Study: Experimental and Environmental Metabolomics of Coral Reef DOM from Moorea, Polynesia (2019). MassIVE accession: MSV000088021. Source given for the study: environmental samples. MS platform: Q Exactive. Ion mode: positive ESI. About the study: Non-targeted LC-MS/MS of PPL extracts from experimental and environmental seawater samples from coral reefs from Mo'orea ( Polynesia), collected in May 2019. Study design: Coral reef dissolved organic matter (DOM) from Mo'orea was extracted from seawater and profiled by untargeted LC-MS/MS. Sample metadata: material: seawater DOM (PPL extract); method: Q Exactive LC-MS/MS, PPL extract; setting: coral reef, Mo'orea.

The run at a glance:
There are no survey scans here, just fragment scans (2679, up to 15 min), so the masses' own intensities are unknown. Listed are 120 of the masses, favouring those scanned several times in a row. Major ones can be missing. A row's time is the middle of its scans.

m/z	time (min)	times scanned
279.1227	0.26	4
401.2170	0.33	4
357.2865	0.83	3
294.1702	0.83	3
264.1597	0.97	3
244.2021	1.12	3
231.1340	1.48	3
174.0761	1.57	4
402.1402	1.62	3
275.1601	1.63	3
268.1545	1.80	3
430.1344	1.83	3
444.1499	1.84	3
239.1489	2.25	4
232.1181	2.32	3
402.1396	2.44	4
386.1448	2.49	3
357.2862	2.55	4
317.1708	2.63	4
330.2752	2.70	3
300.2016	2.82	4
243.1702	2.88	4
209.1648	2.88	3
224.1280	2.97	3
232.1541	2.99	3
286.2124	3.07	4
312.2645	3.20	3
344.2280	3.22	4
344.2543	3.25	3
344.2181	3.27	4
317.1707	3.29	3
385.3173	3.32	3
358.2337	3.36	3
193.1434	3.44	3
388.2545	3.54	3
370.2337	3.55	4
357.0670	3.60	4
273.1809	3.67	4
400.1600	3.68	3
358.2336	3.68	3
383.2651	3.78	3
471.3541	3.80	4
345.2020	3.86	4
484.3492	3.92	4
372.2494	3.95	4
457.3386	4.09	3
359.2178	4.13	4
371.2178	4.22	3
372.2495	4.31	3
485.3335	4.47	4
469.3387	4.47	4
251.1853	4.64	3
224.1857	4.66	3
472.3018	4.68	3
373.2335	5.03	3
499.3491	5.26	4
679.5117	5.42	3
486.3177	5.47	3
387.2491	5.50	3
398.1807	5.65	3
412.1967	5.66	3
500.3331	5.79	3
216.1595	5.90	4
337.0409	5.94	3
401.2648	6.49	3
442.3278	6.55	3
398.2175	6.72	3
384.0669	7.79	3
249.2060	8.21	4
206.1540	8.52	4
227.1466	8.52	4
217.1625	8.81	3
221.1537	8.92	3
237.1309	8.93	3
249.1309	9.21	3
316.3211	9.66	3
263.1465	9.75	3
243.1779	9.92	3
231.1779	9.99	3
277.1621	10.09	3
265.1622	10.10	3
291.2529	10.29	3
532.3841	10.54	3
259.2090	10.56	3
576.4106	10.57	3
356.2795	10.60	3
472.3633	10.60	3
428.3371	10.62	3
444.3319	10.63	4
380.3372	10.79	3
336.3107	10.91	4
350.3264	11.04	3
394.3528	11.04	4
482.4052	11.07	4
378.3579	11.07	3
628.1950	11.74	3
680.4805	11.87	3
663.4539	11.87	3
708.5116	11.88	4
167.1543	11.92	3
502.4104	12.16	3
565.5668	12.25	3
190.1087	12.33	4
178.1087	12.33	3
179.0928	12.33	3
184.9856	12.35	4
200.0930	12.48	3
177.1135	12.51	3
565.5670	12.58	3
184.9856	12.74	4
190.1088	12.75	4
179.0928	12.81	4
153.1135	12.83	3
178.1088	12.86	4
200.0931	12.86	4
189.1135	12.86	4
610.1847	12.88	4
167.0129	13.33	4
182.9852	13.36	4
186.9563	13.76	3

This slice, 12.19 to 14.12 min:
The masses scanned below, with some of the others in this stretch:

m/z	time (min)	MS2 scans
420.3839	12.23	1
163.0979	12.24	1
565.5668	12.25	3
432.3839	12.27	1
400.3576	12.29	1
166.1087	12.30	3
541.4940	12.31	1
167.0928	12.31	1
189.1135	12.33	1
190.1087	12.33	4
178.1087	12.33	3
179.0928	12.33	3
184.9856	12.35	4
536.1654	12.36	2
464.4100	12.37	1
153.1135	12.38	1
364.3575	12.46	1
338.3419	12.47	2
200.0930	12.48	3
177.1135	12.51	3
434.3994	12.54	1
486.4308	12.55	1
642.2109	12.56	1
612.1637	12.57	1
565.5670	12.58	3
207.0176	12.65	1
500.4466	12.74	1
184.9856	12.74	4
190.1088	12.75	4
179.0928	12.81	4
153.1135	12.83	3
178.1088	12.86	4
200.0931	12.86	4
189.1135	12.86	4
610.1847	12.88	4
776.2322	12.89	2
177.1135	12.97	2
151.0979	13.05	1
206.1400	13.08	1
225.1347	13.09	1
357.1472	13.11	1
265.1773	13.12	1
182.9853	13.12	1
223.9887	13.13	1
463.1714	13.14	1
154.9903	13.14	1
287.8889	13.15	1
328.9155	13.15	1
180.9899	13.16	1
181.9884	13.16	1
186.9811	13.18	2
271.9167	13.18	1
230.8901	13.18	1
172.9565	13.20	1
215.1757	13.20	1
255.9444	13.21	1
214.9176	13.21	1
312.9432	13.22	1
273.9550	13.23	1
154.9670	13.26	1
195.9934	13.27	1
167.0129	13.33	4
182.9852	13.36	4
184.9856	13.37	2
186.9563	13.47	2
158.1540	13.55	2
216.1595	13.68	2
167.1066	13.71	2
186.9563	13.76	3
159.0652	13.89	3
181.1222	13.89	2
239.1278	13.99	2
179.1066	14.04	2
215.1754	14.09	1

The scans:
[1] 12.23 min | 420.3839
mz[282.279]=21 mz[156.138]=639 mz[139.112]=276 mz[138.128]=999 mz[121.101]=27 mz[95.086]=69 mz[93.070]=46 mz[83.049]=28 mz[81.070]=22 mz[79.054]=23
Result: Composition C27H50NO2+; not identified further. Estimated probability 0.97.
Peaks: 156.138: C9H18NO+ | 139.112: C9H15O+ | 138.128: C9H16N+ | 95.086: C7H11+ | 93.070: C7H9+

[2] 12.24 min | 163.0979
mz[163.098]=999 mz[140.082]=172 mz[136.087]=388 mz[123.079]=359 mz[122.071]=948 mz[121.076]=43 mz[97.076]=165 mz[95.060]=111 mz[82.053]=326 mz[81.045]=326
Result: Composition C8H11N4+; not identified further. Estimated probability 1.00.
Peaks: 163.098: C8H11N4+ (precursor) | 136.087: C7H10N3+ | 123.079: C6H9N3+• | 122.071: C6H8N3+ | 121.076: C7H9N2+ | 97.076: C5H9N2+ | 95.060: C5H7N2+ | 81.045: C4H5N2+

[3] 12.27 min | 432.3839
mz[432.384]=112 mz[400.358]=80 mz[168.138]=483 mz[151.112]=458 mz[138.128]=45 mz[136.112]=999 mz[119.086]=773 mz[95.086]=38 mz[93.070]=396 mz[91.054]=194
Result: Composition C28H50NO2+; not identified further. Estimated probability 1.00.
Peaks: 432.384: C28H50NO2+ (precursor) | 400.358: C27H46NO+ | 168.138: C10H18NO+ | 151.112: C10H15O+ | 138.128: C9H16N+ | 136.112: C9H14N+ | 119.086: C9H11+ | 93.070: C7H9+ | 91.054: C7H7+

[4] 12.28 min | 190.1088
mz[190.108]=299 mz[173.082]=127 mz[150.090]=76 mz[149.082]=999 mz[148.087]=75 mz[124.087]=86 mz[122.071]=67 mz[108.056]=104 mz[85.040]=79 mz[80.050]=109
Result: Composition C9H12N5+; not identified further. Estimated probability 0.99.
Peaks: 190.108: C9H12N5+ (precursor) | 173.082: C9H9N4+ | 149.082: C7H9N4+ | 148.087: C8H10N3+ | 124.087: C6H10N3+ | 122.071: C6H8N3+ | 108.056: C5H6N3+ | 80.050: C5H6N+

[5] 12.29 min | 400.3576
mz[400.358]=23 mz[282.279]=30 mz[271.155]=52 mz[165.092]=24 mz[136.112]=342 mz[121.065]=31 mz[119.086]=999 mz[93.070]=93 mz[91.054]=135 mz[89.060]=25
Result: Composition C27H46NO+; not identified further. Estimated probability 1.00.
Peaks: 400.358: C27H46NO+ (precursor) | 136.112: C9H14N+ | 119.086: C9H11+ | 93.070: C7H9+ | 91.054: C7H7+

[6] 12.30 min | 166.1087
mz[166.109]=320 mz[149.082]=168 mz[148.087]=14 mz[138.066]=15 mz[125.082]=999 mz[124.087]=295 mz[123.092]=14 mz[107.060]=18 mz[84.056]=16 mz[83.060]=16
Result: Composition C7H12N5+; not identified further. Estimated probability 1.00.
Peaks: 166.109: C7H12N5+ (precursor) | 149.082: C7H9N4+ | 125.082: C5H9N4+ | 124.087: C6H10N3+

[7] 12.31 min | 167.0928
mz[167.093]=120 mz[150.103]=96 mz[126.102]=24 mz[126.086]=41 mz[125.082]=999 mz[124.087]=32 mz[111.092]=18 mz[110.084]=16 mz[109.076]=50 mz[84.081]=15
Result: Ion C7H11N4O+, likely [M+H]+ of C7H10N4O; structure open. Estimated probability 0.95.
Peaks: 167.093: C7H11N4O+ (precursor) | 125.082: C5H9N4+ | 109.076: C6H9N2+
Possible structures for C7H10N4O [M+H]+ (probability): CC(=O)Nc1nc(C)nc(C)n1 (in silico), p=6% | CC(=O)Nc1nnc(C)c(C)n1 (in silico), p=5% | N-[6-(methylamino)pyrimidin-4-yl]acetamide, CNc1cc(NC(C)=O)ncn1, p=4% | something else, p=85%

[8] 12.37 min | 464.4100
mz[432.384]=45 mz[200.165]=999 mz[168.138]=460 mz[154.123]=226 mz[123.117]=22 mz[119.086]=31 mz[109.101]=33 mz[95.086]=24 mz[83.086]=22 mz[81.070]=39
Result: Composition C29H54NO3+; not identified further. Estimated probability 0.98.
Peaks: 432.384: C28H50NO2+ | 200.165: C11H22NO2+ | 168.138: C10H18NO+ | 154.123: C9H16NO+

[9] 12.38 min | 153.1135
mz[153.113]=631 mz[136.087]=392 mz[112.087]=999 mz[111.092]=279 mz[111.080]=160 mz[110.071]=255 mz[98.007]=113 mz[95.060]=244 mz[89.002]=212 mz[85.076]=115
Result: Composition C7H13N4+; not identified further. Estimated probability 1.00.
Peaks: 153.113: C7H13N4+ (precursor) | 136.087: C7H10N3+ | 112.087: C5H10N3+ | 111.092: C6H11N2+ | 110.071: C5H8N3+ | 95.060: C5H7N2+ | 85.076: C4H9N2+

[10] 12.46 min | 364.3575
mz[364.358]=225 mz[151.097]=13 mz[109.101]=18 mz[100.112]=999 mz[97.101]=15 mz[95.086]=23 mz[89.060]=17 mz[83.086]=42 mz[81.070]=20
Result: Ion C24H46NO+, likely [M+H]+ of C24H45NO; structure open. Estimated probability 0.72.
Peaks: 364.358: C24H46NO+ (precursor) | 100.112: C6H14N+ | 83.086: C6H11+

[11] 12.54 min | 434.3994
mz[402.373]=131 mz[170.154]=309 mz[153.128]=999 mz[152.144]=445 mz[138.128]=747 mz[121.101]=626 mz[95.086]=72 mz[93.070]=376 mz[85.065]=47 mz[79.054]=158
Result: Composition C28H52NO2+; not identified further. Estimated probability 0.99.
Peaks: 402.373: C27H48NO+ | 170.154: C10H20NO+ | 153.128: C10H17O+ | 152.144: C10H18N+ | 138.128: C9H16N+ | 121.101: C9H13+ | 95.086: C7H11+ | 93.070: C7H9+ | 85.065: C5H9O+ | 79.054: C6H7+

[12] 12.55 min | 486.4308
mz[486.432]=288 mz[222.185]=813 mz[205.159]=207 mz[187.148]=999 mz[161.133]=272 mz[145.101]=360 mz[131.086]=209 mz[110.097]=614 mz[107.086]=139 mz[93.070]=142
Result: Composition C32H56NO2+; not identified further. Estimated probability 0.98.
Peaks: 486.432: C32H56NO2+ (precursor) | 222.185: C14H24NO+ | 205.159: C14H21O+ | 187.148: C14H19+ | 161.133: C12H17+ | 145.101: C11H13+ | 131.086: C10H11+ | 110.097: C7H12N+ | 107.086: C8H11+ | 93.070: C7H9+

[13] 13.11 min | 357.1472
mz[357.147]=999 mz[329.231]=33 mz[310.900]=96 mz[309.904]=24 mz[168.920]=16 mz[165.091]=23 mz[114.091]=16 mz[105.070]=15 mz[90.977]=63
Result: Low-mass fragments fit 114.091 C6H12NO+, 105.070 C8H9+. Formula: undetermined. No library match.

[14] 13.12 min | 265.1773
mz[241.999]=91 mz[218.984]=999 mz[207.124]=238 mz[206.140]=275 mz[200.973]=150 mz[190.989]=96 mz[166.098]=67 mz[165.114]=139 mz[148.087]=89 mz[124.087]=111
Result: Low-mass fragments fit 166.098 C8H12N3O+, 165.114 C8H13N4+, 148.087 C8H10N3+, 124.087 C6H10N3+. Formula: undetermined. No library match.

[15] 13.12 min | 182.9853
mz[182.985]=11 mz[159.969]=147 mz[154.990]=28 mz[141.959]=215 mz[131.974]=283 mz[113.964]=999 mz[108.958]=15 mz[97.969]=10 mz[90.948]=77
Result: Reads as inorganic or metal-containing ion. Estimated probability 0.80.

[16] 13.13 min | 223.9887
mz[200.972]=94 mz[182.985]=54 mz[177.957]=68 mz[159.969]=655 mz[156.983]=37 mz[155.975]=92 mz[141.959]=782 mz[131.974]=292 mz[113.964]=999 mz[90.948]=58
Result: Reads as inorganic or metal-containing ion. Estimated probability 0.80.

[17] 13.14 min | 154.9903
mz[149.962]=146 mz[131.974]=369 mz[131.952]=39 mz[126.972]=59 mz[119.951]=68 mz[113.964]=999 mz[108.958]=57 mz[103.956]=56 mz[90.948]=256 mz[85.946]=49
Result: Reads as inorganic or metal-containing ion. Estimated probability 0.80.

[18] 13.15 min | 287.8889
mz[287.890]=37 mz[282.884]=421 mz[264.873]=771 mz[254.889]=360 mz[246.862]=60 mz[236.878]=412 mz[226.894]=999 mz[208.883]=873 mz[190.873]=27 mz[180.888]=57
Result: Reads as inorganic or metal-containing ion. Estimated probability 0.80.

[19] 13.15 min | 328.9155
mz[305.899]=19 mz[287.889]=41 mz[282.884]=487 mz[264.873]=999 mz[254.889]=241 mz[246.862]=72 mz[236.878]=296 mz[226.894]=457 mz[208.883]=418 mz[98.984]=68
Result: Reads as inorganic or metal-containing ion. Estimated probability 0.80.

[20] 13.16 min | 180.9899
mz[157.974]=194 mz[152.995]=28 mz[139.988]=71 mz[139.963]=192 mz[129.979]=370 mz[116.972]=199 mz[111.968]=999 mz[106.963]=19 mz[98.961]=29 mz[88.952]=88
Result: Reads as inorganic or metal-containing ion. Estimated probability 0.80.

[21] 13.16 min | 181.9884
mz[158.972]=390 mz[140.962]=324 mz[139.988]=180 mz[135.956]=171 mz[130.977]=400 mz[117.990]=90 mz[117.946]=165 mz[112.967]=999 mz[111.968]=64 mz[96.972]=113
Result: Reads as inorganic or metal-containing ion. Estimated probability 0.80.

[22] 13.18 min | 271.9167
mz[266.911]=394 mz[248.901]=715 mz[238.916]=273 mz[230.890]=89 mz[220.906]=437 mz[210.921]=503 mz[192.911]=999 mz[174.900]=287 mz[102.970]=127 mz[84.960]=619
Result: Reads as inorganic or metal-containing ion. Estimated probability 0.80.

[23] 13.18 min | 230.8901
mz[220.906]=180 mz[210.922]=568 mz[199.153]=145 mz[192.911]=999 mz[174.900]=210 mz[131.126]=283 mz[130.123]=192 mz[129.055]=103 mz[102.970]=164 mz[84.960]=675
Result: Reads as inorganic or metal-containing ion. This scan alone may not settle the call. Estimated probability 0.78.

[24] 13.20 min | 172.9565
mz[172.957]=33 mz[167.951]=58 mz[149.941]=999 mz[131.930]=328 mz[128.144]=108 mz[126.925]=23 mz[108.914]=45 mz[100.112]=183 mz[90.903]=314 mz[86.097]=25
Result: Probably not a sample metabolite as such: iron adduct ion, FeC4H6N2Cl+. Estimated probability 0.97.

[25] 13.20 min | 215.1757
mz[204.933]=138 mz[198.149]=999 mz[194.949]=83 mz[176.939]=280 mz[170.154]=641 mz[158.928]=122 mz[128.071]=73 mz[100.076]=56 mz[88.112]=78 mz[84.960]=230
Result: Ion C11H23N2O2+, likely [M+H]+ of C11H22N2O2; structure open. Estimated probability 0.93. Likely class: Fatty Acyls.
Peaks: 198.149: C11H20NO2+ | 170.154: C10H20NO+ | 128.071: C6H10NO2+ | 100.076: C5H10NO+ | 88.112: C5H14N+
Possible structures for C11H22N2O2 [M+H]+ (probability): N'-pentylhexanediamide, CCCCCNC(=O)CCCCC(N)=O, p=38% | CCC(C)CNC(=O)CCCCC(N)=O (in silico), p=7% | N'-(3-methylbutyl)hexanediamide, CC(C)CCNC(=O)CCCCC(N)=O, p=4% | something else, p=51%

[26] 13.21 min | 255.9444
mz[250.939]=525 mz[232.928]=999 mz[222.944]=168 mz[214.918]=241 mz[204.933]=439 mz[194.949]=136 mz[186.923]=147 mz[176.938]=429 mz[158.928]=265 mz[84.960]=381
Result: Reads as inorganic or metal-containing ion. Estimated probability 0.80.

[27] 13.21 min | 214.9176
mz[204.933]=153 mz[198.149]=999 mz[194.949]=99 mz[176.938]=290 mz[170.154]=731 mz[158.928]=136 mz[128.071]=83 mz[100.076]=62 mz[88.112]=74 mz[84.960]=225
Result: Reads as inorganic or metal-containing ion. This scan alone may not settle the call. Estimated probability 0.78.

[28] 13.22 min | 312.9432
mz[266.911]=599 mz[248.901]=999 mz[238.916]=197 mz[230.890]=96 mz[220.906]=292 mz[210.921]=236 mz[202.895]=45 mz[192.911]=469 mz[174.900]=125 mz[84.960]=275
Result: Reads as inorganic or metal-containing ion. Estimated probability 0.80.

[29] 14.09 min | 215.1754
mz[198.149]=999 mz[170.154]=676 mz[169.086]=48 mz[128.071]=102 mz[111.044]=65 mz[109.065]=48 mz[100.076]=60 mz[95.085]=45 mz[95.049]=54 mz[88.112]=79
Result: [M+H]+ of C11H22N2O2; a weak lead is N'-pentylhexanediamide, CCCCCNC(=O)CCCCC(N)=O or something close to it. Estimated probability 0.51.
Peaks: 198.149: C11H20NO2+ | 170.154: C10H20NO+ | 128.071: C6H10NO2+ | 111.044: C6H7O2+ | 109.065: C7H9O+ | 100.076: C5H10NO+ | 95.085: C7H11+ | 95.049: C6H7O+ | 88.112: C5H14N+
Possible structures for C11H22N2O2 [M+H]+ (probability): N'-pentylhexanediamide, CCCCCNC(=O)CCCCC(N)=O, p=22% | N'-(3-methylbutyl)hexanediamide, CC(C)CCNC(=O)CCCCC(N)=O, p=3% | something else, p=75%

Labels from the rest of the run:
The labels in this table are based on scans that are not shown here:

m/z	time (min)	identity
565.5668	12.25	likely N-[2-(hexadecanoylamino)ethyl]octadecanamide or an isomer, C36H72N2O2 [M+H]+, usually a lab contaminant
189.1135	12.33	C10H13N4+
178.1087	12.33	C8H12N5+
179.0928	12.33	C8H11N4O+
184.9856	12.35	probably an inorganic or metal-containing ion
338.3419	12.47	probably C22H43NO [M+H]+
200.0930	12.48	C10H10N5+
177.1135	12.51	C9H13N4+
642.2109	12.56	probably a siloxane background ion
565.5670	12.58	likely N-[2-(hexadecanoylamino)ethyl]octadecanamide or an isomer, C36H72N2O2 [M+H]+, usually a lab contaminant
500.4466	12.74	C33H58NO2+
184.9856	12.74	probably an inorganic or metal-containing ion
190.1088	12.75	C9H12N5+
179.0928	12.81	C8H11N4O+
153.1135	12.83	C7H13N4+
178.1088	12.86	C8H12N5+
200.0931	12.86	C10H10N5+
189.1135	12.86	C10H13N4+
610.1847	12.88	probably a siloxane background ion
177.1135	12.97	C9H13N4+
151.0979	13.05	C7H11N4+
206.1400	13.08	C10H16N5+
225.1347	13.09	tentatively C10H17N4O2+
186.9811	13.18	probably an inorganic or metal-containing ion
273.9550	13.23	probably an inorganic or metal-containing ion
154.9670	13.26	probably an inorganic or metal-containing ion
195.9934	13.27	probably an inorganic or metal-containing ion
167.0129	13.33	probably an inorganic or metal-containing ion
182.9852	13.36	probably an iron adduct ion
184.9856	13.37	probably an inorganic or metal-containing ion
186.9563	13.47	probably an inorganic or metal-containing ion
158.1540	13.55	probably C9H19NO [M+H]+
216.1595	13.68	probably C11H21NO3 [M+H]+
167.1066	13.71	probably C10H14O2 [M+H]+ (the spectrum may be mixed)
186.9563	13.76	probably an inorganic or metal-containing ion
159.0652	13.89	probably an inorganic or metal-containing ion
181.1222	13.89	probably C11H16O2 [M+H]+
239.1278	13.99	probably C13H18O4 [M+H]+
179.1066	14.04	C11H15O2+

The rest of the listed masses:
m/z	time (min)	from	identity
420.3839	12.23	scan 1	C27H50NO2+
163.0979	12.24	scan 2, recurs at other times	C8H11N4+ (perhaps background, or a peak's tail)
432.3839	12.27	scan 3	C28H50NO2+
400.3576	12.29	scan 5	C27H46NO+
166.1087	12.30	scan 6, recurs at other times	C7H12N5+ (perhaps background, or a peak's tail)
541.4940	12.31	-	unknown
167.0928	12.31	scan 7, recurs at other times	probably C7H10N4O [M+H]+ (perhaps background, or a peak's tail)
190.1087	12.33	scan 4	C9H12N5+
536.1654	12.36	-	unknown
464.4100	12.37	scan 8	C29H54NO3+
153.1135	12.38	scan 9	C7H13N4+
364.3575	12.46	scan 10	probably C24H45NO [M+H]+
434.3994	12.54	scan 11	C28H52NO2+
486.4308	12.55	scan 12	C32H56NO2+
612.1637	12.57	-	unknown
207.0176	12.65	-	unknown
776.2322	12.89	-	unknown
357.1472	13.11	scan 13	unknown
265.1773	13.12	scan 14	unknown
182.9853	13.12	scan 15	probably an inorganic or metal-containing ion
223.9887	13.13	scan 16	probably an inorganic or metal-containing ion
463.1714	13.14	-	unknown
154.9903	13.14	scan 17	probably an inorganic or metal-containing ion
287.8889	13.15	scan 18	probably an inorganic or metal-containing ion
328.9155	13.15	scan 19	probably an inorganic or metal-containing ion
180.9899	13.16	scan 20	probably an inorganic or metal-containing ion
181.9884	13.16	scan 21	probably an inorganic or metal-containing ion
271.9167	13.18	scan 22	probably an inorganic or metal-containing ion
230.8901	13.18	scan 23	probably an inorganic or metal-containing ion
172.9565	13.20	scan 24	probably an iron adduct ion
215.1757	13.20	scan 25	probably C11H22N2O2 [M+H]+
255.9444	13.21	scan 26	probably an inorganic or metal-containing ion
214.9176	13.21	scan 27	probably an inorganic or metal-containing ion
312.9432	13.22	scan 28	probably an inorganic or metal-containing ion
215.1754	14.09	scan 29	tentatively N'-pentylhexanediamide or an isomer, C11H22N2O2 [M+H]+